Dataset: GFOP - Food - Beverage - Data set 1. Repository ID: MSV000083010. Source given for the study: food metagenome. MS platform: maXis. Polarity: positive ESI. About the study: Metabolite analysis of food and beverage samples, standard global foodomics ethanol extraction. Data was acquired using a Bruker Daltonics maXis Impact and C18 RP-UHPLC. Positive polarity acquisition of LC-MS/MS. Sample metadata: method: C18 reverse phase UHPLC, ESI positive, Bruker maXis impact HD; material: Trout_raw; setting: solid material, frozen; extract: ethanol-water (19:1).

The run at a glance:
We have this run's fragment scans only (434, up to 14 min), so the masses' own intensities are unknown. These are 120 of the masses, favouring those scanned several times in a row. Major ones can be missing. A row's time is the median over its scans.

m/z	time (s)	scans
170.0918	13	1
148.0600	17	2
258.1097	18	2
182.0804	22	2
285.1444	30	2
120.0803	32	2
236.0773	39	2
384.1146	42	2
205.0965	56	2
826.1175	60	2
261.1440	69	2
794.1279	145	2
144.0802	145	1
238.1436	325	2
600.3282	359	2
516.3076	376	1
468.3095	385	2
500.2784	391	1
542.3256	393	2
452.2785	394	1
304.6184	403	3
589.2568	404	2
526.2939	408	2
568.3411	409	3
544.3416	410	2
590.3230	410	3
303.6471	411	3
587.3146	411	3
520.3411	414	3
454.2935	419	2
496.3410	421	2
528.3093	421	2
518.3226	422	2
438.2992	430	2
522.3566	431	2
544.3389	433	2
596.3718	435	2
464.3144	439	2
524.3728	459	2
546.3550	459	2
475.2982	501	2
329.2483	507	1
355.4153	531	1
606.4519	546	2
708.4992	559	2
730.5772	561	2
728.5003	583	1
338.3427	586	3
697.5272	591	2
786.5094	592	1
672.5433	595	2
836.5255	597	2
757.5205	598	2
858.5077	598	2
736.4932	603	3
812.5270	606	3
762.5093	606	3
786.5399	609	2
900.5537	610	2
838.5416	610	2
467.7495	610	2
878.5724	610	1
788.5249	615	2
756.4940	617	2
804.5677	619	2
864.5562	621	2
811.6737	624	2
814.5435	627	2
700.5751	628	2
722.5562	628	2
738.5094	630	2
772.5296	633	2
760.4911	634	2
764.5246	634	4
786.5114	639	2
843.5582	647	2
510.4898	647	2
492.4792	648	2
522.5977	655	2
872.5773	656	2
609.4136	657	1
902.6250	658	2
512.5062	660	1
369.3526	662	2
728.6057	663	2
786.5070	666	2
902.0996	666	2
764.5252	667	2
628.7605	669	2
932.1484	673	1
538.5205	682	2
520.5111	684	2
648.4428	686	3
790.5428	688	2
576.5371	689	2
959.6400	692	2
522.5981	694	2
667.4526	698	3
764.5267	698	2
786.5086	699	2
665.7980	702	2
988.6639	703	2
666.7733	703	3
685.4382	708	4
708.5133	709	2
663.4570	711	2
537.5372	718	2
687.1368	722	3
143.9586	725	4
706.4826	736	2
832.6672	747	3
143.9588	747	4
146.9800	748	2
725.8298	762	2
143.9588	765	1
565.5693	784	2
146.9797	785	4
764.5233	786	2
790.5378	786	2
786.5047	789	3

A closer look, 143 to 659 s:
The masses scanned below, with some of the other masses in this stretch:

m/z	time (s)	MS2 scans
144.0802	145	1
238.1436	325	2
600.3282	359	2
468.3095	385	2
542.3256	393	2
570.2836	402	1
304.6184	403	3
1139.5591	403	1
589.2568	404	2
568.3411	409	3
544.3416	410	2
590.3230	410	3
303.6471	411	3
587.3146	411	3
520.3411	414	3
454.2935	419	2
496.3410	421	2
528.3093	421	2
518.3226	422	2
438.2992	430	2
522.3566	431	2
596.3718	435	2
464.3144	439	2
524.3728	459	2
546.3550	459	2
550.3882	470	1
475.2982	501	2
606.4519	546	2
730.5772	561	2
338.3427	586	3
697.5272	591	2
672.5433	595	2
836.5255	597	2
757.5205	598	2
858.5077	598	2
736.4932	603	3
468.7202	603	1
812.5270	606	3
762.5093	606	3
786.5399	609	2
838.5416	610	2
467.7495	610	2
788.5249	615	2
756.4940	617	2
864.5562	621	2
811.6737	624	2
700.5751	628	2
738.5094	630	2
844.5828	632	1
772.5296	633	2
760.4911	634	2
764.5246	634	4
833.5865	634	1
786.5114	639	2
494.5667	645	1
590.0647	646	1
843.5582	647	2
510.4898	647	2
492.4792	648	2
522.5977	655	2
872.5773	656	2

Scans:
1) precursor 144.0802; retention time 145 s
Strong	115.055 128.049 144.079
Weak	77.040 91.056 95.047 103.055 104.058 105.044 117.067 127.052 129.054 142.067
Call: Ion formula probably C10H10N+. May be an in-source fragment.

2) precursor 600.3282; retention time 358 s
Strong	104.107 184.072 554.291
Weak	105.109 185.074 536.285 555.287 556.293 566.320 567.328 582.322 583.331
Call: Probably PC 22:5;O, C30H50NO9P, as [M+H]+. (p = 0.79).
Peaks:
  582.322 C30H49NO8P+ loss of H2O
  554.291 C28H45NO8P+ loss of C2H6O
  104.107 C5H14NO+

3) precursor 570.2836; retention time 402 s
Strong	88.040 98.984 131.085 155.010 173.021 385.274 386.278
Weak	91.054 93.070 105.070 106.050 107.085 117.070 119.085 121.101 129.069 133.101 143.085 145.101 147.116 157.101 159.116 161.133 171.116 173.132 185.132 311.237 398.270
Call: Lipid LPS 22:6 (C28H44NO9P, [M+H]+), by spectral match. Compound class: lysophosphatidylserine.
Peaks:
  185.132 C14H17+
  173.132 C13H17+
  173.021 C3H10O6P+
  171.116 C13H15+
  161.133 C12H17+
  159.116 C12H15+
  157.101 C12H13+
  155.010 C3H8O5P+
  147.116 C11H15+
  145.101 C11H13+
  143.085 C11H11+
  133.101 C10H13+
  131.085 C10H11+
  129.069 C10H9+
  121.101 C9H13+
  119.085 C9H11+
  117.070 C9H9+
  107.085 C8H11+
  106.050 C3H8NO3+
  105.070 C8H9+
  98.984 H4O4P+
  93.070 C7H9+
  91.054 C7H7+

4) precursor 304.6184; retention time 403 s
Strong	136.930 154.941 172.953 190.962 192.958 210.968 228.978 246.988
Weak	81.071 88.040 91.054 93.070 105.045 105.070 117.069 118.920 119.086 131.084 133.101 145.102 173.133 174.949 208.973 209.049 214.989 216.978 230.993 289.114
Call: Reads as inorganic or metal-containing ion. (p = 0.80)

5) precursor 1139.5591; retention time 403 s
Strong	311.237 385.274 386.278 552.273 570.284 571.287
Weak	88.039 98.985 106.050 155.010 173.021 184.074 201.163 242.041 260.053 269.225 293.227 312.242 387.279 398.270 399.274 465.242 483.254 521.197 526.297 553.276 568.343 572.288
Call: Appears at about the same time as scan 3, and together they fit one molecule, C28H44NO9P, as [M+H]+ there and [2M+H]+ here. Probably LPS 22:6, C28H44NO9P, as [2M+H]+. Another ion of the same compound would help confirm this. (p = 0.77).
Peaks:
  242.041 C6H13NO7P+
  173.021 C3H10O6P+
  106.050 C3H8NO3+
  88.039 C3H6NO2+

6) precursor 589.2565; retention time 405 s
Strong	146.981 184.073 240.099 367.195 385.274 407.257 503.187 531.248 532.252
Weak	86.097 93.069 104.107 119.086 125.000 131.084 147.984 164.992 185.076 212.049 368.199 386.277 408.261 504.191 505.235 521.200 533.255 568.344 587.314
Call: Low-mass fragments fit 104.107 C5H14NO+, 86.097 C5H12N+. No confident formula. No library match.

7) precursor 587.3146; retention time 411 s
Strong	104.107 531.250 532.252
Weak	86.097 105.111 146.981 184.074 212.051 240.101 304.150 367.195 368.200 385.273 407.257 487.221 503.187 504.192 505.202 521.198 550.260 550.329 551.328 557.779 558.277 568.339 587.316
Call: Ion formula probably C26H52O12P+. A better scan would help confirm this. Some main peaks are unassigned, so the spectrum may be mixed.

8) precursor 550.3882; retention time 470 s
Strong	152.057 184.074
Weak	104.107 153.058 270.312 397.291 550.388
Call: Ion formula probably C28H57NO7P+.

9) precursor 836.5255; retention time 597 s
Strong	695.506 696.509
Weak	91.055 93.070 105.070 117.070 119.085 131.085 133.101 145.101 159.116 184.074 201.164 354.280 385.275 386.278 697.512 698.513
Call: [M+H]+ of PE 44:12, C49H74NO8P (rule-based lipid annotation).
Peaks:
  696.509 C43H71NO4P+
  695.506 C47H67O4+
  385.275 C25H37O3+
  354.280 C24H36NO+
  131.085 C10H11+

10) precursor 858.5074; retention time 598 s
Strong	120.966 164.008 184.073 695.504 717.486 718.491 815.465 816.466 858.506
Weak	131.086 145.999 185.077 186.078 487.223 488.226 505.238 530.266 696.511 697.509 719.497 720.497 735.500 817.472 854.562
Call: Elutes with scan 9, and the two masses fit one molecule, C49H74NO8P, as [M+H]+ there and [M+Na]+ here. The ion is then C49H74NNaO8P+.
Peaks:
  858.506 C49H74NNaO8P+ precursor
  815.465 C47H69NaO8P+ loss of C2H5N
  164.008 C2H8NNaO4P+

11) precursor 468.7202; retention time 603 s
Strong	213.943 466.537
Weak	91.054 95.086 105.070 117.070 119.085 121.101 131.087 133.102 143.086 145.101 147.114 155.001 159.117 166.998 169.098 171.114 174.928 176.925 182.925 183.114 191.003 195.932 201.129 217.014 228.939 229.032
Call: Low-mass fragments fit 143.086 C11H11+, 121.101 C9H13+, 117.070 C9H9+, 95.086 C7H11+. No confident formula. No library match.

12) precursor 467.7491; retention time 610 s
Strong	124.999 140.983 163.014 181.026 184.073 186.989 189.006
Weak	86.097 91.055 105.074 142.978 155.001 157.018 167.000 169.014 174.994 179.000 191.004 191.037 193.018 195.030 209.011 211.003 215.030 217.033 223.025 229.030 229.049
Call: Low-mass fragments fit 91.055 C7H7+, 86.097 C5H12N+. No confident formula. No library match.

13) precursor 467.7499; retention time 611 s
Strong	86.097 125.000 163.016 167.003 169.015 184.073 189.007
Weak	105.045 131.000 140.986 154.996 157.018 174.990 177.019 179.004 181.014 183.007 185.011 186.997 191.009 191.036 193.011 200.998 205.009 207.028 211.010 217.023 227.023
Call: Low-mass fragments fit 86.097 C5H12N+. No confident formula. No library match.

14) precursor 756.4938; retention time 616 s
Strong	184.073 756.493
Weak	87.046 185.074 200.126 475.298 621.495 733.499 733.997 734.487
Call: A weak lead: PC 36:8, C44H72NO8P, [M+H-H2O]+. A better scan would help confirm this. (p = 0.70)

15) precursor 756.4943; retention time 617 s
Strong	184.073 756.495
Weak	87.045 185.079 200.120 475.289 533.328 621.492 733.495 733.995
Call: Probably PC 36:8, C44H72NO8P, as [M+H-H2O]+. A better scan would help confirm this. (p = 0.70).
Peaks:
  756.495 C44H71NO7P+ precursor
  87.045 C4H7O2+

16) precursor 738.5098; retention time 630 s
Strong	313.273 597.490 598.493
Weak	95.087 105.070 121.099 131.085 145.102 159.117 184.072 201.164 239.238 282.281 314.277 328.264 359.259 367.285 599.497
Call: Lipid: PE 36:5 (C41H72NO8P, [M+H]+). Only the total of carbons and double bonds is known.
Peaks:
  597.490 C39H65O4+
  328.264 C22H34NO+
  313.273 C19H37O3+
  239.238 C16H31O+

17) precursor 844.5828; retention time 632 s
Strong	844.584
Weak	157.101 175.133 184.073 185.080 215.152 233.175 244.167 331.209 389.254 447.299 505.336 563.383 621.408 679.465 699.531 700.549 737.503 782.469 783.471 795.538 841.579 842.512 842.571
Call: Ion formula probably C49H83NO8P+. A better scan would help confirm this. (p = 0.73).
Peaks:
  844.584 C49H83NO8P+ precursor
  795.538 C48H76O7P+
  563.383 C33H56O5P+
  233.175 C12H25O4+
  185.080 C9H13O4+
  175.133 C9H19O3+
  157.101 C12H13+

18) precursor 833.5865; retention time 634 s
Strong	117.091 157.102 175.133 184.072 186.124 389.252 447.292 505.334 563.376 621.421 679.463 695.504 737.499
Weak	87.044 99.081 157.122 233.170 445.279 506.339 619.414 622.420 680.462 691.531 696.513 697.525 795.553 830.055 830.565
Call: Low-mass fragments fit 157.102 C12H13+, 87.044 C4H7O2+. No confident formula. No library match.

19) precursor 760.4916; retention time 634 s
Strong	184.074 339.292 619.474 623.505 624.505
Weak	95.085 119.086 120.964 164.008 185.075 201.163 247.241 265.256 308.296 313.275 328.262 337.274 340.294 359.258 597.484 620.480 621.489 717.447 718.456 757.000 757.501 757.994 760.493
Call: Appears at about the same time as scan 16, and together they fit one molecule, C41H72NO8P, as [M+H]+ there and [M+Na]+ here. From this scan alone: Ion formula probably C43H71NO8P+. A better scan would help confirm this. (p = 0.81).
Peaks:
  760.493 C43H71NO8P+ precursor
  717.447 C41H66O8P+ loss of C2H5N
  623.505 C41H67O4+
  621.489 C41H65O4+
  620.480 C37H67NO4P+
  619.474 C41H63O4+
  359.258 C23H35O3+
  337.274 C21H37O3+
  313.275 C19H37O3+

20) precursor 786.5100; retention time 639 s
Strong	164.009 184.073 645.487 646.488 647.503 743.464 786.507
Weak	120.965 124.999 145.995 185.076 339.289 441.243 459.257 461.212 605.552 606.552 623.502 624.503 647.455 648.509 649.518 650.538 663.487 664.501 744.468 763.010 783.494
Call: Ion formula C43H74NNaO8P+; adduct and structure open. (p = 0.98). Class: Glycerophospholipids.
Peaks:
  786.507 C43H74NNaO8P+ precursor
  743.464 C41H69NaO8P+ loss of C2H5N
  649.518 C41H70NaO4+
  606.552 C40H73NNaO+
  164.009 C2H8NNaO4P+

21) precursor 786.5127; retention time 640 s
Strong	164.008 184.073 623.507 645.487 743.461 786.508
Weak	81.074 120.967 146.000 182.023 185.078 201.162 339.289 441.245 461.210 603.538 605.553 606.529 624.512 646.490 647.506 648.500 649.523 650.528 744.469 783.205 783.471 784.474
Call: Ion formula C43H74NNaO8P+; adduct and structure open. (p = 0.98). Class: Glycerophospholipids.
Peaks:
  786.508 C43H74NNaO8P+ precursor
  743.461 C41H69NaO8P+ loss of C2H5N
  623.507 C41H67O4+
  605.553 C39H73O4+
  164.008 C2H8NNaO4P+
  120.967 C2H2O4P+

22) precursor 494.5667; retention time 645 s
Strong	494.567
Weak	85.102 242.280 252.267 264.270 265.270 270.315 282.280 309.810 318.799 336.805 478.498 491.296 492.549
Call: Ion formula probably C34H72N+.

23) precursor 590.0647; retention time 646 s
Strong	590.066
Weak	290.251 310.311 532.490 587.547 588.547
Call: Reads as inorganic or metal-containing ion. A better scan would help confirm this. (p = 0.72)

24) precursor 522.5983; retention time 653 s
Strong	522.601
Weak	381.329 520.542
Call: Ion formula C36H76N+; adduct and structure open. A better scan would help confirm this.

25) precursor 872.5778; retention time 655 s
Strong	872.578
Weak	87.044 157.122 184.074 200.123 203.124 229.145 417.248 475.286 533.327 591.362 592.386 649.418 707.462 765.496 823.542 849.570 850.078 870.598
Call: Ion formula probably C50H83NO9P+. A better scan would help confirm this. (p = 0.70).
Peaks:
  872.578 C50H83NO9P+ precursor
  229.145 C12H21O4+
  157.122 C9H17O2+
  87.044 C4H7O2+

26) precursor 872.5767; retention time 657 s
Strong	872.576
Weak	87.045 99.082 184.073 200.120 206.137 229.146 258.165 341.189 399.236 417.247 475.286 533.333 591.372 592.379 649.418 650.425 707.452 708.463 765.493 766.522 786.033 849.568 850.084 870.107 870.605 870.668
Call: Ion formula probably C50H83NO9P+. A better scan would help confirm this.

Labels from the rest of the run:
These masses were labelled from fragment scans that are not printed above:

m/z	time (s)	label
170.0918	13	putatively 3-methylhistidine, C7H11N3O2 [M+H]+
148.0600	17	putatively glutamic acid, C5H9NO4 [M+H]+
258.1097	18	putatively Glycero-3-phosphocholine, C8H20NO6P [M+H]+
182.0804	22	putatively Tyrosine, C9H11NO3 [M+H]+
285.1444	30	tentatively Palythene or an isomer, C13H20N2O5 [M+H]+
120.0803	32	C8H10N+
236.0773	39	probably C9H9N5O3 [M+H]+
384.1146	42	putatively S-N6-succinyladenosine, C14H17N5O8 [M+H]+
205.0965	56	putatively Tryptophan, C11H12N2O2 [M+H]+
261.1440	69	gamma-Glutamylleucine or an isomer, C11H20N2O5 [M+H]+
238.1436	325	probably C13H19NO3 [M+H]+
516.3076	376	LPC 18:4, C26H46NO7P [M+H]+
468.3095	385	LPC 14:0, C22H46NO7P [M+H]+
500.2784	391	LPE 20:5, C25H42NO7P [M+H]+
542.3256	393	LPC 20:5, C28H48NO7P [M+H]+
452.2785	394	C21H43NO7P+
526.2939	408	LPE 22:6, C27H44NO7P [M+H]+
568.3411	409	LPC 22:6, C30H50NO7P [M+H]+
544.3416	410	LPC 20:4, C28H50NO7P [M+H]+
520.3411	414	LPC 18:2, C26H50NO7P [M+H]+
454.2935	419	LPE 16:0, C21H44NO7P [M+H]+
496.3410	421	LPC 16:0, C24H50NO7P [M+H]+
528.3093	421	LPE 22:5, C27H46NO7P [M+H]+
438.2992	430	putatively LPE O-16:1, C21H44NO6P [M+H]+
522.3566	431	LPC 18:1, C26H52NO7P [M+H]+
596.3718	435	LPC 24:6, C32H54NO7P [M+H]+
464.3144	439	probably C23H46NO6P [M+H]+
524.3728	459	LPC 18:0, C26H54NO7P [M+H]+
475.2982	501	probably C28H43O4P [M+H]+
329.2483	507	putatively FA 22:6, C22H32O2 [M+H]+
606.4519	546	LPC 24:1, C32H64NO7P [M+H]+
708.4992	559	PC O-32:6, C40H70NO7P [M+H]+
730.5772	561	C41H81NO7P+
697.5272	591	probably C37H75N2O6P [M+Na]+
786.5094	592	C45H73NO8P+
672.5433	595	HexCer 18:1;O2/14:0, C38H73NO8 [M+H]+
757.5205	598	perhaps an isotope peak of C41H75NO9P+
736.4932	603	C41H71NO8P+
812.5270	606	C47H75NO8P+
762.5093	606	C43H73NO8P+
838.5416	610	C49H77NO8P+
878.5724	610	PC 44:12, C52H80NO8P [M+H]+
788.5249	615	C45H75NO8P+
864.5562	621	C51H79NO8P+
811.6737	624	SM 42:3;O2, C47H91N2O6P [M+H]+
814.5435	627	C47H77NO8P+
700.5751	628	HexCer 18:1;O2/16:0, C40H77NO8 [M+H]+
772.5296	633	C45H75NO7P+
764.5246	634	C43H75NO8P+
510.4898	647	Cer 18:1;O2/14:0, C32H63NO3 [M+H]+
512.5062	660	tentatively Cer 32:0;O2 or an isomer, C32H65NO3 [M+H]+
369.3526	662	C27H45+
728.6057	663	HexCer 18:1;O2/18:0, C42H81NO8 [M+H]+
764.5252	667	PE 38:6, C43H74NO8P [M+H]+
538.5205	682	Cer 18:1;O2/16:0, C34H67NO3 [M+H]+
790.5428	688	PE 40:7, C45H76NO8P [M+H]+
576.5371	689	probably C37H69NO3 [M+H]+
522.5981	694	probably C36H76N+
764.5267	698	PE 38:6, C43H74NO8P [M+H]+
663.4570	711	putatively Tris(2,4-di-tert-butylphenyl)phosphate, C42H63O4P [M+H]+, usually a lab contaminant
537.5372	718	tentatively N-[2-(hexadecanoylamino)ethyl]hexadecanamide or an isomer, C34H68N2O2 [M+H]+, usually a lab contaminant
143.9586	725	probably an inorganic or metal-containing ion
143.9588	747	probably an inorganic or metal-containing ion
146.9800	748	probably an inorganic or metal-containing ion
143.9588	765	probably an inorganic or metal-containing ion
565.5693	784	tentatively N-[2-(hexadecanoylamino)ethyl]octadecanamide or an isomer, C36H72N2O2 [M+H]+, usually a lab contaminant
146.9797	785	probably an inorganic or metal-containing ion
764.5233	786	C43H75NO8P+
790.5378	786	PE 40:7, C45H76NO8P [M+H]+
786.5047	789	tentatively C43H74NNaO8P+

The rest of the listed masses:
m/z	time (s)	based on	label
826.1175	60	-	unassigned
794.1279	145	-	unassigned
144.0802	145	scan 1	tentatively C10H10N+
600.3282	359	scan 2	likely PC 22:5;O, C30H50NO9P [M+H]+
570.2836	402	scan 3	putatively LPS 22:6, C28H44NO9P [M+H]+
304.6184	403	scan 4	probably an inorganic or metal-containing ion
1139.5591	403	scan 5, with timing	probably [2M+H]+ of the molecule that gives 570.2836 (putatively LPS 22:6)
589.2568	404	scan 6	unassigned
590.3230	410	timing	probably [M+Na]+ of the molecule that gives 568.3411 (LPC 22:6)
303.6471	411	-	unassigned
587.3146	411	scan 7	tentatively C26H52O12P+ (the spectrum may be mixed)
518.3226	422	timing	probably [M+Na]+ of the molecule that gives 496.3410 (LPC 16:0)
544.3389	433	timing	probably [M+Na]+ of the molecule that gives 522.3566 (LPC 18:1)
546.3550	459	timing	probably [M+Na]+ of the molecule that gives 524.3728 (LPC 18:0)
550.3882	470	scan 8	tentatively C28H57NO7P+
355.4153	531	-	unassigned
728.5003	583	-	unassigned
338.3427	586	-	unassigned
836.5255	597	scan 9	PE 44:12, C49H74NO8P [M+H]+
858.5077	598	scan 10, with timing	probably [M+Na]+ of the molecule that gives 836.5255 (PE 44:12)
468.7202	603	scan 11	unassigned
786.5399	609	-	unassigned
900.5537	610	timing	probably [M+Na]+ of the molecule that gives 878.5724 (PC 44:12)
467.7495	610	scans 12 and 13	unassigned
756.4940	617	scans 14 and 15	likely PC 36:8, C44H72NO8P [M+H-H2O]+
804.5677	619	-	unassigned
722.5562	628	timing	probably [M+Na]+ of the molecule that gives 700.5751 (HexCer 18:1;O2/16:0)
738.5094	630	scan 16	PE 36:5, C41H72NO8P [M+H]+
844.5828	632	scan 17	tentatively C49H83NO8P+
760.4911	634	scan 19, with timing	tentatively C43H71NO8P+, though it may just be [M+Na]+ of the molecule that gives 738.5094 (PE 36:5)
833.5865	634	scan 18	unassigned
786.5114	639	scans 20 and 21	C43H74NNaO8P+
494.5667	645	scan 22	tentatively C34H72N+
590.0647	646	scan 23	probably an inorganic or metal-containing ion
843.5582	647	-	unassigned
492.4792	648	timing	probably [M+H-H2O]+ of the molecule that gives 510.4898 (Cer 18:1;O2/14:0)
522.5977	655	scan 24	probably C36H76N+
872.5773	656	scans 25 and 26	tentatively C50H83NO9P+
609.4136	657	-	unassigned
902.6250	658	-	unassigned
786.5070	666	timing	probably [M+Na]+ of the molecule that gives 764.5252 (PE 38:6)
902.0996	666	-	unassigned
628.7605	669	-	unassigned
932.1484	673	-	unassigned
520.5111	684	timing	probably [M+H-H2O]+ of the molecule that gives 538.5205 (Cer 18:1;O2/16:0)
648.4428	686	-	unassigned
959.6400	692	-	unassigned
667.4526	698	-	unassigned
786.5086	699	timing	probably [M+Na]+ of the molecule that gives 764.5267 (PE 38:6)
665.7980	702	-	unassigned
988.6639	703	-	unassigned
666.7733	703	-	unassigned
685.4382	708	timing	probably [M+Na]+ of the molecule that gives 663.4570 (putatively Tris(2,4-di-tert-butylphenyl)phosphate), usually a lab contaminant
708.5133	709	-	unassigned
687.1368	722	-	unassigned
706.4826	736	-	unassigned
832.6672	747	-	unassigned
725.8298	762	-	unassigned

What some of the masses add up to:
- At 402 s, 2 masses probably come from one molecule, putatively LPS 22:6 (C28H44NO9P): 570.2836 [M+H]+ and 1139.5591 [2M+H]+.
- At 409 s, 2 masses probably come from one molecule, LPC 22:6 (C30H50NO7P): 568.3411 [M+H]+ and 590.3230 [M+Na]+.
- At 421 s, 2 masses probably come from one molecule, LPC 16:0 (C24H50NO7P): 496.3410 [M+H]+ and 518.3226 [M+Na]+.
- At 431 s, 2 masses probably come from one molecule, LPC 18:1 (C26H52NO7P): 522.3566 [M+H]+ and 544.3389 [M+Na]+.
- At 459 s, 2 masses probably come from one molecule, LPC 18:0 (C26H54NO7P): 524.3728 [M+H]+ and 546.3550 [M+Na]+.
- At 597 s, 2 masses probably come from one molecule, PE 44:12 (C49H74NO8P): 836.5255 [M+H]+ and 858.5077 [M+Na]+.
- At 610 s, 2 masses probably come from one molecule, PC 44:12 (C52H80NO8P): 878.5724 [M+H]+ and 900.5537 [M+Na]+.
- At 628 s, 2 masses probably come from one molecule, HexCer 18:1;O2/16:0 (C40H77NO8): 700.5751 [M+H]+ and 722.5562 [M+Na]+.
- At 647 s, 2 masses probably come from one molecule, Cer 18:1;O2/14:0 (C32H63NO3): 510.4898 [M+H]+ and 492.4792 [M+H-H2O]+.
- At 667 s, 2 masses probably come from one molecule, PE 38:6 (C43H74NO8P): 764.5252 [M+H]+ and 786.5070 [M+Na]+.
- At 682 s, 2 masses probably come from one molecule, Cer 18:1;O2/16:0 (C34H67NO3): 538.5205 [M+H]+ and 520.5111 [M+H-H2O]+.
- At 698 s, 2 masses probably come from one molecule, PE 38:6 (C43H74NO8P): 764.5267 [M+H]+ and 786.5086 [M+Na]+.
- At 711 s, 2 masses probably come from one molecule, putatively Tris(2,4-di-tert-butylphenyl)phosphate (C42H63O4P), usually a lab contaminant: 663.4570 [M+H]+ and 685.4382 [M+Na]+.